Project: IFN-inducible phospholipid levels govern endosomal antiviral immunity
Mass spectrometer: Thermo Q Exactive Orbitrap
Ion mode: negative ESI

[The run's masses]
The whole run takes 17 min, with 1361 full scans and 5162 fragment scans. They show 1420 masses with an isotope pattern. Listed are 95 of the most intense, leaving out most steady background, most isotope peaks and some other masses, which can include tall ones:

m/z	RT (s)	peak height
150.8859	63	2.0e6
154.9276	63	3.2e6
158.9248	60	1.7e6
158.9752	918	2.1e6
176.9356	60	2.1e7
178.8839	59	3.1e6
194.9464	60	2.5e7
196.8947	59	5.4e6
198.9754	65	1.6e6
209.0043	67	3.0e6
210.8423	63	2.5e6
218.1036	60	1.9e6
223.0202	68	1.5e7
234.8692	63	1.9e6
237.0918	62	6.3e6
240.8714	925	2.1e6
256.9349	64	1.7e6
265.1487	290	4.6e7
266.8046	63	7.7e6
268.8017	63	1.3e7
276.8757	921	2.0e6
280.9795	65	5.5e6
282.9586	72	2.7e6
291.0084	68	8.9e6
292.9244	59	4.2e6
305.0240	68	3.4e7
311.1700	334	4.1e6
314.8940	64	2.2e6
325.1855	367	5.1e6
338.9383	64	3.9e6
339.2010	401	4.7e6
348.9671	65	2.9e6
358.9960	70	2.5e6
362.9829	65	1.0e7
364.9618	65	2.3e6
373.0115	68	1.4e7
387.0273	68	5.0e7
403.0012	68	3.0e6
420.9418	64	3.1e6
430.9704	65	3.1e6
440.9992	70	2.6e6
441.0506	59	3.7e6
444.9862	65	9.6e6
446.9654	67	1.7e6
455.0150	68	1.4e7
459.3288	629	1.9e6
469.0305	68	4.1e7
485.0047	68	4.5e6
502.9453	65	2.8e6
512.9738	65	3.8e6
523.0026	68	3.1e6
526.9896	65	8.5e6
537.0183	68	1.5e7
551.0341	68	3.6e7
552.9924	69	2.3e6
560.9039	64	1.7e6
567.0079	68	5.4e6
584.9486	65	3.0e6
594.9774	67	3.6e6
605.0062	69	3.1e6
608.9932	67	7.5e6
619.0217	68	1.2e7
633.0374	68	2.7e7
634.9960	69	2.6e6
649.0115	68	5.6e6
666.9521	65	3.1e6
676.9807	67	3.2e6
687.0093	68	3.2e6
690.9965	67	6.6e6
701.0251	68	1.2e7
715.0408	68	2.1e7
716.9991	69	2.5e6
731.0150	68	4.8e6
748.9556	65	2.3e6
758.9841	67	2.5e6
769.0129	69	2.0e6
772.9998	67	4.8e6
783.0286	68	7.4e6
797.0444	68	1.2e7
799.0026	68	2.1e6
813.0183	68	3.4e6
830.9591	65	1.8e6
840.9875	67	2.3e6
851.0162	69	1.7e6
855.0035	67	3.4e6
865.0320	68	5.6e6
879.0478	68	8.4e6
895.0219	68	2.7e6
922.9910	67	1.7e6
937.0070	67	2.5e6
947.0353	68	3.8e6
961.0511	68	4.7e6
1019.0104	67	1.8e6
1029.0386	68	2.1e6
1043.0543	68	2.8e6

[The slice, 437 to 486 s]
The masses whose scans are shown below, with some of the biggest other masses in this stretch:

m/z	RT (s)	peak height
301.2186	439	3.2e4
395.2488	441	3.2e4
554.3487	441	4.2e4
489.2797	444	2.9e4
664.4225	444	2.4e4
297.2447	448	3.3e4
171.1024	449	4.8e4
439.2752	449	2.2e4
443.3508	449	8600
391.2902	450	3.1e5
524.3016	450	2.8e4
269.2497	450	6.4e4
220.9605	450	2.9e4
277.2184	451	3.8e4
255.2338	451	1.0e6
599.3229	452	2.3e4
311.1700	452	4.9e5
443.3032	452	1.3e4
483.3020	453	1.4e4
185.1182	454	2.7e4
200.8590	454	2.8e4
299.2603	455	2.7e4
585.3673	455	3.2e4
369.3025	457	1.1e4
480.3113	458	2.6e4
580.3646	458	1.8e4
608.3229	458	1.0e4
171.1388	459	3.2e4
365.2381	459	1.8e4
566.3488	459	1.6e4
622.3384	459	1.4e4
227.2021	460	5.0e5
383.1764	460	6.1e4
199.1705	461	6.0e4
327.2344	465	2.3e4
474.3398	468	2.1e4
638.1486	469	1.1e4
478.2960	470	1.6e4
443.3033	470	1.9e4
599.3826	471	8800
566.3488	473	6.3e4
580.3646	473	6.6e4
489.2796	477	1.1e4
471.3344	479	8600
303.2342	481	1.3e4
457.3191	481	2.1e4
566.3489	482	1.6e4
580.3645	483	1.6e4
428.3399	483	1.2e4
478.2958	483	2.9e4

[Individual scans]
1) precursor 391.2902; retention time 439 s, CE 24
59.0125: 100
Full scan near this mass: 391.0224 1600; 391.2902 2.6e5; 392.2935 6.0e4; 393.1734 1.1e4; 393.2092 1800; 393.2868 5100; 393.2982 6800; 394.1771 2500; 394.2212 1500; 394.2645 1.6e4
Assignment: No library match. Candidate ion formulas, none certain: C21H43O4S- 0.16.

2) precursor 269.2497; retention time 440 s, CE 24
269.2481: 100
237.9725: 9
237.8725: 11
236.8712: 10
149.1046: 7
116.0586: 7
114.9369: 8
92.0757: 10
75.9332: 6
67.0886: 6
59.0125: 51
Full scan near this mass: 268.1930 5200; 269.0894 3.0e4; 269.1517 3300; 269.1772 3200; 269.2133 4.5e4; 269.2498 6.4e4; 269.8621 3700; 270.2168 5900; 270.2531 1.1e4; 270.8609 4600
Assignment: Best ion formula, uncertain: C17H33O2-. The spectrum may be mixed.

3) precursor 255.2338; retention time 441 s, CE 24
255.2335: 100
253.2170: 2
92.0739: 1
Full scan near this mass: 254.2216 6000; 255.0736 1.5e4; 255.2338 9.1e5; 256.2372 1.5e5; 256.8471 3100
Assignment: Ion C16H31O2-, likely [M-H]- of C16H32O2; structure open.

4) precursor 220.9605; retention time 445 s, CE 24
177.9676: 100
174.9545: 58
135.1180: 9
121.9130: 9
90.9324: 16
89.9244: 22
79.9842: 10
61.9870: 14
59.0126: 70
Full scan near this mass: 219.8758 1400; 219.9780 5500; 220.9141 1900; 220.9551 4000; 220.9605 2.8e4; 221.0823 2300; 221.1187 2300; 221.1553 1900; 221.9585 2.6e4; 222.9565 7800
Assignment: Likely inorganic or metal-containing ion. (p = 0.80)

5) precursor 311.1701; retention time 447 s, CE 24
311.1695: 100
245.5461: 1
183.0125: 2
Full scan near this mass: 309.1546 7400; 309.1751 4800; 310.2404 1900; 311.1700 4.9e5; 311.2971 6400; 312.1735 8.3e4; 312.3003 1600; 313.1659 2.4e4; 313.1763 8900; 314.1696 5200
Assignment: Best ion formula, uncertain: C17H27O3S-. This scan alone may not settle the call. (p = 0.79).
Structure candidates for C17H28O3S [M-H]-, most likely first:
C11-LAS, CCCCCCC(CCCC)c1ccc(S(=O)(=O)O)cc1 (0.17)
4-undecan-3-ylbenzenesulfonic acid, CCCCCCCCC(CC)c1ccc(S(=O)(=O)O)cc1 (0.05)
not listed (0.78)

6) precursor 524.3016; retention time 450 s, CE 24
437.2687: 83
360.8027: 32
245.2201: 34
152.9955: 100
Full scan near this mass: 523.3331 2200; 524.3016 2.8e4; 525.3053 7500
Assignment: A weak lead: LPS 18:0, C24H48NO9P, [M-H]-. (p = 0.59)

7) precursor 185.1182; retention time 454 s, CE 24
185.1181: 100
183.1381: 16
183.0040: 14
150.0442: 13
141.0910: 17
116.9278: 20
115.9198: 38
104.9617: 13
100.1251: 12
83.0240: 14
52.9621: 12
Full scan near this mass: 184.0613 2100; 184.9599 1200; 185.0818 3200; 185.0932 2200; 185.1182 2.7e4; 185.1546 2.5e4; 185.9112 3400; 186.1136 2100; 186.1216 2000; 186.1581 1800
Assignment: Best ion formula, uncertain: C10H17O3-. This scan alone may not settle the call. The spectrum may be mixed.

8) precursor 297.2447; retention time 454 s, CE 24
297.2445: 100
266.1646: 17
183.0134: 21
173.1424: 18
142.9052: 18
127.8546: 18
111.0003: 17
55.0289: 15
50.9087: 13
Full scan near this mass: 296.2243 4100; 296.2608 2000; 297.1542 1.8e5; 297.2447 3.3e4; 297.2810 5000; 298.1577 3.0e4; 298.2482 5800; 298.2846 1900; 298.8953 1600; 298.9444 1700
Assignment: Best ion formula, uncertain: C18H33O3-. This scan alone may not settle the call. The spectrum may be mixed.

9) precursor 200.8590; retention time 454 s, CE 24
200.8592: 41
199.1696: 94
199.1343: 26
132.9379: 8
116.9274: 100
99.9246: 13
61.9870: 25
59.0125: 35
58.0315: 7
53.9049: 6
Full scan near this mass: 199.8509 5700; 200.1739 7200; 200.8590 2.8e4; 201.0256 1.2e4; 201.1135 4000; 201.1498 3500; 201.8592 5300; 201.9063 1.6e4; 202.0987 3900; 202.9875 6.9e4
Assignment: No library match. Formula: undetermined.

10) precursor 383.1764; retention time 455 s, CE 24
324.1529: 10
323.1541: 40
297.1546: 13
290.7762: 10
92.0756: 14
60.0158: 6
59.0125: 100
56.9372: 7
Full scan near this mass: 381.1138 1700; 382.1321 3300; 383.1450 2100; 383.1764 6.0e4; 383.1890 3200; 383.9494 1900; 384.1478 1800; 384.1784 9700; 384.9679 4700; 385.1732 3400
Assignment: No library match. Candidate ion formulas, none certain: C22H24FN2O3- 0.14. Losses from the precursor: C2H4O2 to 323.1541.

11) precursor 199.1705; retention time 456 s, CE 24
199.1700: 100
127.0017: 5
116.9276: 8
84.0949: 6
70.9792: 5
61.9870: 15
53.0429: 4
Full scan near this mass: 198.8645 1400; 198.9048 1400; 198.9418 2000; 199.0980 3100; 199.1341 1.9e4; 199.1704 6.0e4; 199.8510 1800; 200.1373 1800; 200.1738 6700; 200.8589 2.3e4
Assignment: Best ion formula, uncertain: C12H23O2-.

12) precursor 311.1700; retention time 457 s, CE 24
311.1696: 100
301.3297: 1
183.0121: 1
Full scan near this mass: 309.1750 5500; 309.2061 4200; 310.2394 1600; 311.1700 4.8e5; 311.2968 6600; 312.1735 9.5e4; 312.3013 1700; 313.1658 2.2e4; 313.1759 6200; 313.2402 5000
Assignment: Best ion formula, uncertain: C17H27O3S-. This scan alone may not settle the call. (p = 0.79).
Structure candidates for C17H28O3S [M-H]-, most likely first:
C11-LAS, CCCCCCC(CCCC)c1ccc(S(=O)(=O)O)cc1 (0.17)
4-undecan-3-ylbenzenesulfonic acid, CCCCCCCCC(CC)c1ccc(S(=O)(=O)O)cc1 (0.05)
not listed (0.78)

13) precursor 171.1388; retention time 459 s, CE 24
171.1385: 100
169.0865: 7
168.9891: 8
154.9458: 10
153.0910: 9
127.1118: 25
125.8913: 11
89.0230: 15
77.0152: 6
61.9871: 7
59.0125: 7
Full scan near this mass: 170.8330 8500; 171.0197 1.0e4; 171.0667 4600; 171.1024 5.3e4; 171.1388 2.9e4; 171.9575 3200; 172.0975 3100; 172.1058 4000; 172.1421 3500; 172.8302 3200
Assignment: Ion formula C10H19O2-; adduct and structure open. This scan alone may not settle the call. The spectrum may be mixed.

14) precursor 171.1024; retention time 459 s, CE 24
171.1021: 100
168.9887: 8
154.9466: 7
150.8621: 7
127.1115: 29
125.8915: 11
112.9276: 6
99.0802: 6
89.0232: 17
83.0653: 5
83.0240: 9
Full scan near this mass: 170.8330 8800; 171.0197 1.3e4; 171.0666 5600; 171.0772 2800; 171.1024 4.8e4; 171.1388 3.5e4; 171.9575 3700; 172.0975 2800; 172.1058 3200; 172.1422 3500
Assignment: Best ion formula, uncertain: C9H15O3-. This scan alone may not settle the call. The spectrum may be mixed.

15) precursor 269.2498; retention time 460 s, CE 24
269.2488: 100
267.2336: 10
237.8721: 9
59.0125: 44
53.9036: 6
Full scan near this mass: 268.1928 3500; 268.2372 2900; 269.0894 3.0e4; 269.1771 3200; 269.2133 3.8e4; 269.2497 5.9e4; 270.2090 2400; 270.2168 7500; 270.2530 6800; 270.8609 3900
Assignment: Ion C17H33O2-, likely [M-H]- of C17H34O2; structure open. (p = 0.97).
Structure candidates for C17H34O2 [M-H]-, most likely first:
17-hydroxyheptadecanal, O=CCCCCCCCCCCCCCCCCO (0.09)
heptadec-8-ene-1,2-diol, CCCCCCCCC=CCCCCCC(O)CO (0.05)
not listed (0.86)

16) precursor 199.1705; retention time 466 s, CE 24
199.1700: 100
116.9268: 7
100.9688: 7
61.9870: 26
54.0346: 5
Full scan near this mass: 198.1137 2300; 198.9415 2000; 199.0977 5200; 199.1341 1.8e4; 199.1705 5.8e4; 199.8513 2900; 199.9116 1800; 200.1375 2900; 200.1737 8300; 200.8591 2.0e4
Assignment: Best ion formula, uncertain: C12H23O2-.

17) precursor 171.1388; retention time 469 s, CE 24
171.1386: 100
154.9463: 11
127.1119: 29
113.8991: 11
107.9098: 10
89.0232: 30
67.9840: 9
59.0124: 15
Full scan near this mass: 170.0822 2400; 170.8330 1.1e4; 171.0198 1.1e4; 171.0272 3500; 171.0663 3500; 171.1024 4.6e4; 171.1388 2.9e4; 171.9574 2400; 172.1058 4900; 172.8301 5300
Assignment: Best ion formula, uncertain: C10H19O2-. This scan alone may not settle the call. The spectrum may be mixed.

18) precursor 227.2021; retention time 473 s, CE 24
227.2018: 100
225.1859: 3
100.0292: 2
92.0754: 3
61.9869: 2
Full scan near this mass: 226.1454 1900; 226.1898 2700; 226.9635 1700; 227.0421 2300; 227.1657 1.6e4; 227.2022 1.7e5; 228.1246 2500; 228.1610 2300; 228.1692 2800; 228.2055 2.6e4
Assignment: Ion formula C14H27O2-; adduct and structure open.

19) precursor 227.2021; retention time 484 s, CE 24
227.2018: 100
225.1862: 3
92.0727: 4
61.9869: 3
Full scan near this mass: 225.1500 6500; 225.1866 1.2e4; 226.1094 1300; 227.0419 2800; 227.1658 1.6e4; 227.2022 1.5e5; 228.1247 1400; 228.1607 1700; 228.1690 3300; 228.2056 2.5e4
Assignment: Ion formula C14H27O2-; adduct and structure open. This scan alone may not settle the call.

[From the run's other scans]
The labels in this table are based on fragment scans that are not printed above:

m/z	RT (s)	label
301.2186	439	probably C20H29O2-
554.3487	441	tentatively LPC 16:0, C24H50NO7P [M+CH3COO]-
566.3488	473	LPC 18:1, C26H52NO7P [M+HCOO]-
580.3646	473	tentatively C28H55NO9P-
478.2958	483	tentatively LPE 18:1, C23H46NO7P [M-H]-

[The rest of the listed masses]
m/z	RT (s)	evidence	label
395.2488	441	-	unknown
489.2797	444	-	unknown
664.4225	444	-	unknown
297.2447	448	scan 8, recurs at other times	tentatively C18H33O3- (the spectrum may be mixed) (perhaps background, or a peak's tail)
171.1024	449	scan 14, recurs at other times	tentatively C9H15O3- (the spectrum may be mixed) (perhaps background, or a peak's tail)
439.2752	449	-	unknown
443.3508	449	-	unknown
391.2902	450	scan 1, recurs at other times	unknown (perhaps background, or a peak's tail)
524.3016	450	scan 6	tentatively LPS 18:0, C24H48NO9P [M-H]-
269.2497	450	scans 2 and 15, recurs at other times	probably C17H34O2 [M-H]- (perhaps background, or a peak's tail)
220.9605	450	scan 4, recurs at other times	probably an inorganic or metal-containing ion (perhaps background, or a peak's tail)
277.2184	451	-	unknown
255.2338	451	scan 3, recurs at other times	probably C16H32O2 [M-H]- (perhaps background, or a peak's tail)
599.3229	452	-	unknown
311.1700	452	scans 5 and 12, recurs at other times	tentatively C17H27O3S- (perhaps background, or a peak's tail)
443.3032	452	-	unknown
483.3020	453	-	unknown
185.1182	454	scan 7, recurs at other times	tentatively C10H17O3- (the spectrum may be mixed) (perhaps background, or a peak's tail)
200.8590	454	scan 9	unknown
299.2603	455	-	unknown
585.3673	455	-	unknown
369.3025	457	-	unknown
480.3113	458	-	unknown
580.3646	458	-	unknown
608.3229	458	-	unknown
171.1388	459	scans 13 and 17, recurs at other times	probably C10H19O2- (the spectrum may be mixed) (perhaps background, or a peak's tail)
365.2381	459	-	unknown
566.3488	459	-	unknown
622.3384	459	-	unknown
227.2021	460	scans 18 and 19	probably C14H27O2-
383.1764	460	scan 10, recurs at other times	unknown (perhaps background, or a peak's tail)
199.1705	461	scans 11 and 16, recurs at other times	tentatively C12H23O2- (perhaps background, or a peak's tail)
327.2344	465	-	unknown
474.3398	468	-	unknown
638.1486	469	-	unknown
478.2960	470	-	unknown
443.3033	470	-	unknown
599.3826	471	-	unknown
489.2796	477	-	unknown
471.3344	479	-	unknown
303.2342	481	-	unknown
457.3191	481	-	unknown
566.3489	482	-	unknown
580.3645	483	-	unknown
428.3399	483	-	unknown